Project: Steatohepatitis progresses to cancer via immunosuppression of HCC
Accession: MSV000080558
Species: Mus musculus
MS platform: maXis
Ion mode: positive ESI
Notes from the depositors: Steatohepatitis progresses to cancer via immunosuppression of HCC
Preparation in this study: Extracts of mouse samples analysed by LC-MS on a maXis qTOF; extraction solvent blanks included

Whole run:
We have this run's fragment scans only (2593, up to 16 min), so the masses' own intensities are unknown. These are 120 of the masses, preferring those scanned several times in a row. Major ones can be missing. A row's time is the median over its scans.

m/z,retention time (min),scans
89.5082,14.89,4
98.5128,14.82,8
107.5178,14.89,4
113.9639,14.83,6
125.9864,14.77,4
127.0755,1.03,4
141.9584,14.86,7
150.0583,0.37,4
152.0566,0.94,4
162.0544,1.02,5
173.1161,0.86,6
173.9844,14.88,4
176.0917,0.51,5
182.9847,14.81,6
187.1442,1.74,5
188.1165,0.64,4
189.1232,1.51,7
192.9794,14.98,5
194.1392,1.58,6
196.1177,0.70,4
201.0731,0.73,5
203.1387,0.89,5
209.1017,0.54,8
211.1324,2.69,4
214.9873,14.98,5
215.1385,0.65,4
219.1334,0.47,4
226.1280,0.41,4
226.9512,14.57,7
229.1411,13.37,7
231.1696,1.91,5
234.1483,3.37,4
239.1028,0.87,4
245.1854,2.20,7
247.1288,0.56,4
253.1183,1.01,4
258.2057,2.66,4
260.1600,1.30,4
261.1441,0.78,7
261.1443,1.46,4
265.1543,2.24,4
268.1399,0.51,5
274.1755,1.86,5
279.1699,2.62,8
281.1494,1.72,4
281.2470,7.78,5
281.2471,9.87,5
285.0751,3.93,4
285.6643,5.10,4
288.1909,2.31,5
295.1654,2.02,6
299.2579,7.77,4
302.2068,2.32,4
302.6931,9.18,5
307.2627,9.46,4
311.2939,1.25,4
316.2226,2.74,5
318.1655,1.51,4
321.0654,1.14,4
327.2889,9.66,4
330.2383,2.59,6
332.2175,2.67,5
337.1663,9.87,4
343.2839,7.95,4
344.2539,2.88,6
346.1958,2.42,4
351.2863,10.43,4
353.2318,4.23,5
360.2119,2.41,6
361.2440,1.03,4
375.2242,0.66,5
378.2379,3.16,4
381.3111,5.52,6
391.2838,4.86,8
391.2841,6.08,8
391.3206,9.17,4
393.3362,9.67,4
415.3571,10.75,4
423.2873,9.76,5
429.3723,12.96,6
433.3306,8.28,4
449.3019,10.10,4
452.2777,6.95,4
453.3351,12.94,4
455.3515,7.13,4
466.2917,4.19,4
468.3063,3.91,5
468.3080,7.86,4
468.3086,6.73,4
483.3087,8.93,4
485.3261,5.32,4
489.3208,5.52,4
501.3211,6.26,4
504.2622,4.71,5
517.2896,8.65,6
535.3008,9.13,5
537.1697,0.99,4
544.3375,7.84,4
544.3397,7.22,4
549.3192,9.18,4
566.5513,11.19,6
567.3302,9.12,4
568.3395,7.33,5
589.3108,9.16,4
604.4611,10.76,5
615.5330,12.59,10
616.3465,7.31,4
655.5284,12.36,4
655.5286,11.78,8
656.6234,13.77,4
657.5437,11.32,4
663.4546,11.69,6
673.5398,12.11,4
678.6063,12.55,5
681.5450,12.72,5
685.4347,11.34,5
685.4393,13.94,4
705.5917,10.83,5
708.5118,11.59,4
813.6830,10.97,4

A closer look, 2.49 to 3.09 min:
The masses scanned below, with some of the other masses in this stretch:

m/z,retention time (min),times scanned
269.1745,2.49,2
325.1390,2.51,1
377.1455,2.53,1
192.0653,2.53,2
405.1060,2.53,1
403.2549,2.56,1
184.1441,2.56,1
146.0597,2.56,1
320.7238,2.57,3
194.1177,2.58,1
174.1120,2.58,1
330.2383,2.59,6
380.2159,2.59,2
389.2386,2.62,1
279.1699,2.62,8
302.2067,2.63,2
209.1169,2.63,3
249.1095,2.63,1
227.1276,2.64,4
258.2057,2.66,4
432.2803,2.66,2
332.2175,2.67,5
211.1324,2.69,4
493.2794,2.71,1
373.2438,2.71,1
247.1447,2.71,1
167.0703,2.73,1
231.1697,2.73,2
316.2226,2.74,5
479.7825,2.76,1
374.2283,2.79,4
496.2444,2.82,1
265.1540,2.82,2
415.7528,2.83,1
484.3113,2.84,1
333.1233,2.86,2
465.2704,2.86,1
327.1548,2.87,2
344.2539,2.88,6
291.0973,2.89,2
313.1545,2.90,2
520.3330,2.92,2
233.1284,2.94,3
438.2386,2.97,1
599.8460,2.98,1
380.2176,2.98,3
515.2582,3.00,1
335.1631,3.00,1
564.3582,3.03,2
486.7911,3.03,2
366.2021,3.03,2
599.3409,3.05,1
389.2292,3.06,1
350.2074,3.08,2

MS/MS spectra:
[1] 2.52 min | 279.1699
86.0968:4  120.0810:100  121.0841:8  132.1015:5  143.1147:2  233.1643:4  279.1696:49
C15H22N2O3, seen as [M+H]+. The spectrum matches H-Phe-Leu-OH, CC(C)CC(NC(=O)C(N)Cc1ccccc1)C(=O)O (MSI level 2). The isomer Phenylalanylisoleucine (CCC(C)C(NC(=O)C(N)Cc1ccccc1)C(=O)O) fits about as well.
Annotated peaks: m/z 279.1696 C15H23N2O3+ precursor | m/z 233.1643 C14H21N2O+ (loss of CH2O2) | m/z 132.1015 C6H14NO2+ | m/z 120.0810 C8H10N+ | m/z 86.0968 C5H12N+

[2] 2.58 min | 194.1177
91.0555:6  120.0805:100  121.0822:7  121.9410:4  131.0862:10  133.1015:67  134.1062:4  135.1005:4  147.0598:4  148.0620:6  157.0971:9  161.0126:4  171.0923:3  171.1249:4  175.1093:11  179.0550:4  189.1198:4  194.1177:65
C11H16NO2+; most likely C11H15NO2 as [M+H]+. No structure assigned.
Annotated peaks: m/z 194.1177 C11H16NO2+ precursor | m/z 133.1015 C10H13+ (loss of CH3NO2) | m/z 131.0862 C10H11+ (loss of CH5NO2) | m/z 120.0805 C8H10N+ (loss of C3H6O2)

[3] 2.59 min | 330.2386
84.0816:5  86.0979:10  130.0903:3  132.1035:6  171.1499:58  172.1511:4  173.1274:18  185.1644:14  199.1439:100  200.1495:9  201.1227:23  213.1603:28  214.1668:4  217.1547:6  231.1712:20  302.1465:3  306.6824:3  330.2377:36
C16H32N3O4+; most likely C16H31N3O4 as [M+H]+. No structure assigned.
Candidates for C16H31N3O4 [M+H]+, with the chance of each: Val-Val-Ile, CCC(C)C(NC(=O)C(NC(=O)C(N)C(C)C)C(C)C)C(=O)O: 0.16 | Val-Val-Leu, CC(C)CC(NC(=O)C(NC(=O)C(N)C(C)C)C(C)C)C(=O)O: 0.12 | not listed: 0.72
Annotated peaks: m/z 330.2377 C16H32N3O4+ precursor | m/z 231.1712 C11H23N2O3+ (loss of C5H9NO) | m/z 217.1547 C10H21N2O3+ | m/z 213.1603 C11H21N2O2+ | m/z 201.1227 C9H17N2O3+ | m/z 199.1439 C10H19N2O2+ | m/z 185.1644 C10H21N2O+ | m/z 173.1274 C8H17N2O2+ | m/z 171.1499 C9H19N2O+ | m/z 84.0816 C5H10N+

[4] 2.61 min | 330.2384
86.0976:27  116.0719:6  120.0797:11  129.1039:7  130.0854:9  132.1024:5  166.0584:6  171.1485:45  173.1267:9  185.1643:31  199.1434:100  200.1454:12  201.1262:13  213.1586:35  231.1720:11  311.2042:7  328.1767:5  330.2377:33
C16H32N3O4+; most likely C16H31N3O4 as [M+H]+. No structure assigned.
Candidates for C16H31N3O4 [M+H]+, with the chance of each: Leu-Val-Val, CC(C)CC(N)C(=O)NC(C(=O)NC(C(=O)O)C(C)C)C(C)C: 0.08 | Ile-Val-Val, CCC(C)C(N)C(=O)NC(C(=O)NC(C(=O)O)C(C)C)C(C)C: 0.04 | not listed: 0.88
Annotated peaks: m/z 330.2377 C16H32N3O4+ precursor | m/z 231.1720 C14H21N3+• | m/z 199.1434 C10H19N2O2+ | m/z 185.1643 C10H21N2O+ | m/z 171.1485 C9H19N2O+ | m/z 132.1024 C6H14NO2+ | m/z 130.0854 C6H12NO2+ | m/z 120.0797 C8H10N+

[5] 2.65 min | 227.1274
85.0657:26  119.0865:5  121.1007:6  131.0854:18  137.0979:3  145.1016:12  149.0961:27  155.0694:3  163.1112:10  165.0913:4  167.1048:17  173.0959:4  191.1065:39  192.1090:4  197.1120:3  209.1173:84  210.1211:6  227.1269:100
C12H18O4, [M+H]+: 12-hydroxyjasmonic acid or an isomer (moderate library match). O=C(O)CC1CCC(=O)C1CC=CCCO.
Annotated peaks: m/z 227.1269 C12H19O4+ precursor | m/z 209.1173 C12H17O3+ (loss of H2O) | m/z 191.1065 C12H15O2+ (loss of 2 H2O) | m/z 173.0959 C12H13O+ (loss of 3 H2O) | m/z 165.0913 C10H13O2+ (loss of C2H6O2) | m/z 163.1112 C11H15O+ (loss of CH2O2 + H2O) | m/z 155.0694 C8H11O3+ (loss of C4H8O) | m/z 149.0961 C10H13O+ (loss of C2H6O3) | m/z 145.1016 C11H13+ | m/z 131.0854 C10H11+ | m/z 121.1007 C9H13+ | m/z 85.0657 C5H9O+

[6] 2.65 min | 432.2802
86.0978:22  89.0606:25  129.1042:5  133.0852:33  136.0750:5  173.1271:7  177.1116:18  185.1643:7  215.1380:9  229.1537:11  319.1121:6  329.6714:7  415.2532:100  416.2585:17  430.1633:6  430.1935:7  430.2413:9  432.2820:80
[M+NH4]+ of C18H38O10, probably Nonaethylene glycol, OCCOCCOCCOCCOCCOCCOCCOCCOCCO. This scan alone may not settle the call.
Candidates for C18H38O10 [M+NH4]+, with the chance of each: Nonaethylene glycol, OCCOCCOCCOCCOCCOCCOCCOCCOCCO: 0.80 | not listed: 0.20
Annotated peaks: m/z 432.2820 C18H42NO10+ precursor | m/z 415.2532 C18H39O10+ (loss of NH3) | m/z 177.1116 C8H17O4+ | m/z 133.0852 C6H13O3+ | m/z 89.0606 C4H9O2+

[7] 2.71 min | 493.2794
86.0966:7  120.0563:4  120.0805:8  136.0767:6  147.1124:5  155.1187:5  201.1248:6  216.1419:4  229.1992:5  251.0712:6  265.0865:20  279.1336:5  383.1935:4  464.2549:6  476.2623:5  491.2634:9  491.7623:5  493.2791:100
By mass alone: 147.1124 C6H15N2O2+, 120.0805 C8H10N+, 86.0966 C5H12N+. No formula scored well. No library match.

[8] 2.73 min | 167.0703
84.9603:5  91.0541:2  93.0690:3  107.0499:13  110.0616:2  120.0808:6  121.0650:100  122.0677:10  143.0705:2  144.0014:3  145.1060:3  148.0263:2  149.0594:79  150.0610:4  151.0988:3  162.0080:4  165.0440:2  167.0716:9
C9H11O3+; most likely C9H10O3 as [M+H]+. No structure assigned.
Candidates for C9H10O3 [M+H]+, with the chance of each: 3-(3-Hydroxyphenyl)propionic acid, O=C(O)CCc1cccc(O)c1: 0.37 | 3-(2-hydroxyphenyl)propanoate, O=C(O)CCc1ccccc1O: 0.18 | 3-Methoxyphenylacetic acid, COc1cccc(CC(=O)O)c1: 0.09 | COc1cccc(O)c1C(C)=O: 0.04 | 3-phenyllactic acid, O=C(O)C(O)Cc1ccccc1: 0.03 | not listed: 0.29
Annotated peaks: m/z 167.0716 C9H11O3+ precursor | m/z 149.0594 C9H9O2+ (loss of H2O) | m/z 121.0650 C8H9O+ (loss of CH2O2) | m/z 107.0499 C7H7O+ (loss of C2H4O2)

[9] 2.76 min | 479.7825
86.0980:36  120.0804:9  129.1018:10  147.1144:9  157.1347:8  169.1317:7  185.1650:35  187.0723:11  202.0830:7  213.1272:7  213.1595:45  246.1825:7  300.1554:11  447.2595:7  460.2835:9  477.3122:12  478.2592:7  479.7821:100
By mass alone: 120.0804 C8H10N+. No formula scored well. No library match.

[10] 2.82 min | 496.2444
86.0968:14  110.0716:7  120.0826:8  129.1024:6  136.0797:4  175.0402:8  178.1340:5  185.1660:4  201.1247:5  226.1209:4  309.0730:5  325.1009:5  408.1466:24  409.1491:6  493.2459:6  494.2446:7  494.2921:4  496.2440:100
By mass alone: 129.1024 C6H13N2O+, 86.0968 C5H12N+. No formula scored well. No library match.

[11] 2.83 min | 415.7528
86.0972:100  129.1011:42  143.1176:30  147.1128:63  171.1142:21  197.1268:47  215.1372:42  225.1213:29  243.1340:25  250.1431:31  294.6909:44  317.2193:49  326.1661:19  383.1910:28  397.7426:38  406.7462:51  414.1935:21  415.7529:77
Losses from the precursor: H2O to 397.7426. By mass alone: 147.1128 C6H15N2O2+. No formula scored well. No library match.

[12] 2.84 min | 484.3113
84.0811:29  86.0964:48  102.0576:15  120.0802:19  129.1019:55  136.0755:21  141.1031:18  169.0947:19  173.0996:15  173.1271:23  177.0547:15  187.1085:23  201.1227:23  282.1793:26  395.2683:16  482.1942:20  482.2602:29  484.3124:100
By mass alone: 136.0755 C8H10NO+, 120.0802 C8H10N+, 86.0964 C5H12N+, 84.0811 C5H10N+. No formula scored well. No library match.

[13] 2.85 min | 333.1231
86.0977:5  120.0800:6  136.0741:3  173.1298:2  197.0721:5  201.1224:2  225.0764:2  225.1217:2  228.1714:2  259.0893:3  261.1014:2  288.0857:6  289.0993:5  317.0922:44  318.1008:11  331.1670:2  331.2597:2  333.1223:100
C20H17N2O3+; most likely C20H16N2O3 as [M+H]+. No structure assigned.
Candidates for C20H16N2O3 [M+H]+, with the chance of each: COc1ccc(-n2cc3c(=O)nccc-3c3ccccc32)cc1OC: 0.14 | not listed: 0.86
Annotated peaks: m/z 333.1223 C20H17N2O3+ precursor | m/z 318.1008 C19H14N2O3+• | m/z 317.0922 C19H13N2O3+ (loss of CH4) | m/z 261.1014 C17H13N2O+ (loss of C3H4O2) | m/z 120.0800 C8H10N+

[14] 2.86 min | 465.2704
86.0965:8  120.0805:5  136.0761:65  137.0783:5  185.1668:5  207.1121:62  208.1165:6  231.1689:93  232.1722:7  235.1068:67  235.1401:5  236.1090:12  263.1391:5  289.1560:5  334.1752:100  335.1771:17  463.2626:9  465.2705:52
C23H37N4O6+; most likely C23H36N4O6 as [M+H]+. No structure assigned.
Annotated peaks: m/z 465.2705 C23H37N4O6+ precursor | m/z 334.1752 C17H24N3O4+ | m/z 263.1391 C14H19N2O3+ | m/z 235.1401 C8H19N4O4+ | m/z 235.1068 C12H15N2O3+ | m/z 207.1121 C11H15N2O2+ | m/z 136.0761 C8H10NO+ | m/z 120.0805 C8H10N+ | m/z 86.0965 C5H12N+

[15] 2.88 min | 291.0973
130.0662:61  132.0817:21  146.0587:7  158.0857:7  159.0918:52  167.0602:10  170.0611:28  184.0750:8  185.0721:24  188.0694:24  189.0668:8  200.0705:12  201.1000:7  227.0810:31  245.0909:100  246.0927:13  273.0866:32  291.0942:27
Losses from the precursor: H2O to 273.0866, CH2O2 to 245.0909, CH2O2 + H2O to 227.0810. By mass alone: 159.0918 C10H11N2+. No formula scored well. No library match.

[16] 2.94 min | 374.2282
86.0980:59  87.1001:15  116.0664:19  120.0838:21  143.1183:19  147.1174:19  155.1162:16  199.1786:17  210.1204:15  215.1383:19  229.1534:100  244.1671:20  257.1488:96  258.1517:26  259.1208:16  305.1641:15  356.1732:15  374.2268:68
Best ion formula, uncertain: C17H32N3O6+.

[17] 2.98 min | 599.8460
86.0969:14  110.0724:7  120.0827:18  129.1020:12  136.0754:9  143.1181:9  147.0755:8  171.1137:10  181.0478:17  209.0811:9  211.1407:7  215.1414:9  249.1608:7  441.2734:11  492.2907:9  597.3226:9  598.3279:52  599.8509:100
By mass alone: 143.1181 C7H15N2O+, 129.1020 C6H13N2O+, 86.0969 C5H12N+. No formula scored well. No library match.

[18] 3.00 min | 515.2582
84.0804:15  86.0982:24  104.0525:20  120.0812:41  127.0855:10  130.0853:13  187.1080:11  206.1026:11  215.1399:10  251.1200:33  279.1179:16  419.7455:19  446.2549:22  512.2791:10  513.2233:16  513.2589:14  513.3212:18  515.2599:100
By mass alone: 120.0812 C8H10N+, 84.0804 C5H10N+. No formula scored well. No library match.

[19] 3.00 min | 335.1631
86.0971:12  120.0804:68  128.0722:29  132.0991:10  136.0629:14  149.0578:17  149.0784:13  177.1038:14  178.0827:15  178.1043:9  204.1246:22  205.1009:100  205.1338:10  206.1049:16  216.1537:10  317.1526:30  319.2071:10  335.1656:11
Losses from the precursor: H2O to 317.1526. By mass alone: 120.0804 C8H10N+, 86.0971 C5H12N+. Candidate ion formulas, none certain: C14H27N2O5S+, score 0.22. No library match.

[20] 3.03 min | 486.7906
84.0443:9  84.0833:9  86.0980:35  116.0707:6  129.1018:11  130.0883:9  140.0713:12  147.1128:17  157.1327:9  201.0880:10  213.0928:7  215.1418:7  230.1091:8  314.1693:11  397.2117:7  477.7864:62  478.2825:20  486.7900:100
By mass alone: 147.1128 C6H15N2O2+, 116.0707 C5H10NO2+, 84.0443 C4H6NO+. No formula scored well. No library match.

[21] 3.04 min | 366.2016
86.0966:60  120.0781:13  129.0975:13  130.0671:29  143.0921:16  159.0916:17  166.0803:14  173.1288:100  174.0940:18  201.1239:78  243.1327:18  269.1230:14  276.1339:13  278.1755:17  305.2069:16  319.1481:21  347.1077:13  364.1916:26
The ion is C18H28N3O5+.
Candidates for C18H27N3O5 [M+H]+, with the chance of each: Ser-Leu-Phe, CC(C)CC(NC(=O)C(N)CO)C(=O)NC(Cc1ccccc1)C(=O)O: 0.15 | Ser-Ile-Phe, CCC(C)C(NC(=O)C(N)CO)C(=O)NC(Cc1ccccc1)C(=O)O: 0.13 | Leu-Ser-Phe, CC(C)CC(N)C(=O)NC(CO)C(=O)NC(Cc1ccccc1)C(=O)O: 0.11 | Thr-Val-Phe, CC(C)C(NC(=O)C(N)C(C)O)C(=O)NC(Cc1ccccc1)C(=O)O: 0.04 | not listed: 0.57
Annotated peaks: m/z 278.1755 C16H24NO3+ (loss of C2H4N2O2) | m/z 276.1339 C14H18N3O3+ (loss of C4H10O2) | m/z 243.1327 C11H19N2O4+ | m/z 201.1239 C9H17N2O3+ | m/z 173.1288 C8H17N2O2+ | m/z 159.0916 C10H11N2+ | m/z 86.0966 C5H12N+

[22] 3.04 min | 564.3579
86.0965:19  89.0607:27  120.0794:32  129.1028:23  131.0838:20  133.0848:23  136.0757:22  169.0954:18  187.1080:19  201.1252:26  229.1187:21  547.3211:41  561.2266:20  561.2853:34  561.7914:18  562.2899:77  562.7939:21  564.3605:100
Best ion formula, uncertain: C24H54NO13+. This scan alone may not settle the call.

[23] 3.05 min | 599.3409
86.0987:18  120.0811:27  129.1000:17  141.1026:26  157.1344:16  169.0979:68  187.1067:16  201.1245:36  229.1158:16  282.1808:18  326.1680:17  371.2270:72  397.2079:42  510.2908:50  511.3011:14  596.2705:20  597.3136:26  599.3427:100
Best ion formula, uncertain: C27H47N6O9+. This scan alone may not settle the call.
Annotated peaks: m/z 599.3427 C27H47N6O9+ precursor | m/z 510.2908 C24H40N5O7+ (loss of C3H7NO2) | m/z 397.2079 C18H29N4O6+ | m/z 282.1808 C14H24N3O3+ | m/z 229.1158 C8H15N5O3+• | m/z 187.1067 C8H15N2O3+ | m/z 169.0979 C8H13N2O2+ | m/z 141.1026 C7H13N2O+ | m/z 120.0811 C8H10N+

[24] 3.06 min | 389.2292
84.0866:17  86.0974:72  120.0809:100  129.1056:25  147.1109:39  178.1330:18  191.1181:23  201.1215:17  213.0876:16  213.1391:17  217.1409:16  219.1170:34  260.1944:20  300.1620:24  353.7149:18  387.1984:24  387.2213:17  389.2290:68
Best ion formula, uncertain: C18H33N2O7+. This spectrum alone may not be enough to confirm it.

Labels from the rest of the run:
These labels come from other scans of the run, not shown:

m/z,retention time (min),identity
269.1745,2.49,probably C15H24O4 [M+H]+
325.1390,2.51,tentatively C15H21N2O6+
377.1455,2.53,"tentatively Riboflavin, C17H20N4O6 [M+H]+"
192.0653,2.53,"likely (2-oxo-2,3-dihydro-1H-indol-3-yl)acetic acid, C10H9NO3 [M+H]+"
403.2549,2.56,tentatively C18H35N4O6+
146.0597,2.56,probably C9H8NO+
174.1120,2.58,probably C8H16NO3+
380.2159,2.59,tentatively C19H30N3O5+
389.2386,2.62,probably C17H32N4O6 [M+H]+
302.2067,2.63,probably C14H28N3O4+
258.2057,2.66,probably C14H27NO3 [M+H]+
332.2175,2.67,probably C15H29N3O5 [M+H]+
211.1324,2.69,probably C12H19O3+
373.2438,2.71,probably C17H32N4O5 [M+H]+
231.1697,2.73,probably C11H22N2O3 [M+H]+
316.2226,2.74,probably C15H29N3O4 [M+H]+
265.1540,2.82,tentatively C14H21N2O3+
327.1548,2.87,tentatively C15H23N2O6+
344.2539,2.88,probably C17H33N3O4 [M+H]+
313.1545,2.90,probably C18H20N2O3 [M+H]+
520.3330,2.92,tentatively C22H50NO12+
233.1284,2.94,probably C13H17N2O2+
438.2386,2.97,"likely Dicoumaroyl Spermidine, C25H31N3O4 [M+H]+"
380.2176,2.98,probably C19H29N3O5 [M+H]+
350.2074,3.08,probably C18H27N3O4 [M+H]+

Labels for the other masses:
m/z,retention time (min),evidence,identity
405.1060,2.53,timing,"probably [2M+Na]+ of the molecule that gives 192.0653 (likely (2-oxo-2,3-dihydro-1H-indol-3-yl)acetic acid)"
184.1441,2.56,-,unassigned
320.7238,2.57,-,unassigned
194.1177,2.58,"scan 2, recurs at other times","probably C11H15NO2 [M+H]+ (perhaps background, or a peak's tail)"
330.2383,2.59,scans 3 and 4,probably C16H31N3O4 [M+H]+
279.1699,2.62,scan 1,"putatively H-Phe-Leu-OH or an isomer, C15H22N2O3 [M+H]+"
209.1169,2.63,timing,probably [M+H-H2O]+ of the molecule that gives 227.1276 (tentatively 12-hydroxyjasmonic acid or an isomer)
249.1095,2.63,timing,probably [M+Na]+ of the molecule that gives 227.1276 (tentatively 12-hydroxyjasmonic acid or an isomer)
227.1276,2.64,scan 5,"tentatively 12-hydroxyjasmonic acid or an isomer, C12H18O4 [M+H]+"
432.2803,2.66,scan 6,"likely Nonaethylene glycol, C18H38O10 [M+NH4]+, usually a lab contaminant"
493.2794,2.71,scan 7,unassigned
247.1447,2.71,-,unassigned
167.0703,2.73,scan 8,probably C9H10O3 [M+H]+
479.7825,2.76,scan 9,unassigned
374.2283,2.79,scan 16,tentatively C17H32N3O6+
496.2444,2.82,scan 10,unassigned
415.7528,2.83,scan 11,unassigned
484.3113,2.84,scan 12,unassigned
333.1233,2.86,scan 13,probably C20H16N2O3 [M+H]+
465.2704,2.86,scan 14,probably C23H36N4O6 [M+H]+
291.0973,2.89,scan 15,unassigned
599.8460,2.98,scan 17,unassigned
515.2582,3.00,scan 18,unassigned
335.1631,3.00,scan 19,unassigned
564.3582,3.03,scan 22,tentatively C24H54NO13+
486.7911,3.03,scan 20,unassigned
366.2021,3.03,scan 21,C18H28N3O5+
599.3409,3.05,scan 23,tentatively C27H47N6O9+
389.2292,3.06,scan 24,tentatively C18H33N2O7+

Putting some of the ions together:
- At 2.53 min, 2 masses probably come from one molecule, likely (2-oxo-2,3-dihydro-1H-indol-3-yl)acetic acid (C10H9NO3): 192.0653 [M+H]+ and 405.1060 [2M+Na]+.
- At 2.64 min, 3 masses probably come from one molecule, tentatively 12-hydroxyjasmonic acid or an isomer (C12H18O4): 227.1276 [M+H]+, 249.1095 [M+Na]+ and 209.1169 [M+H-H2O]+.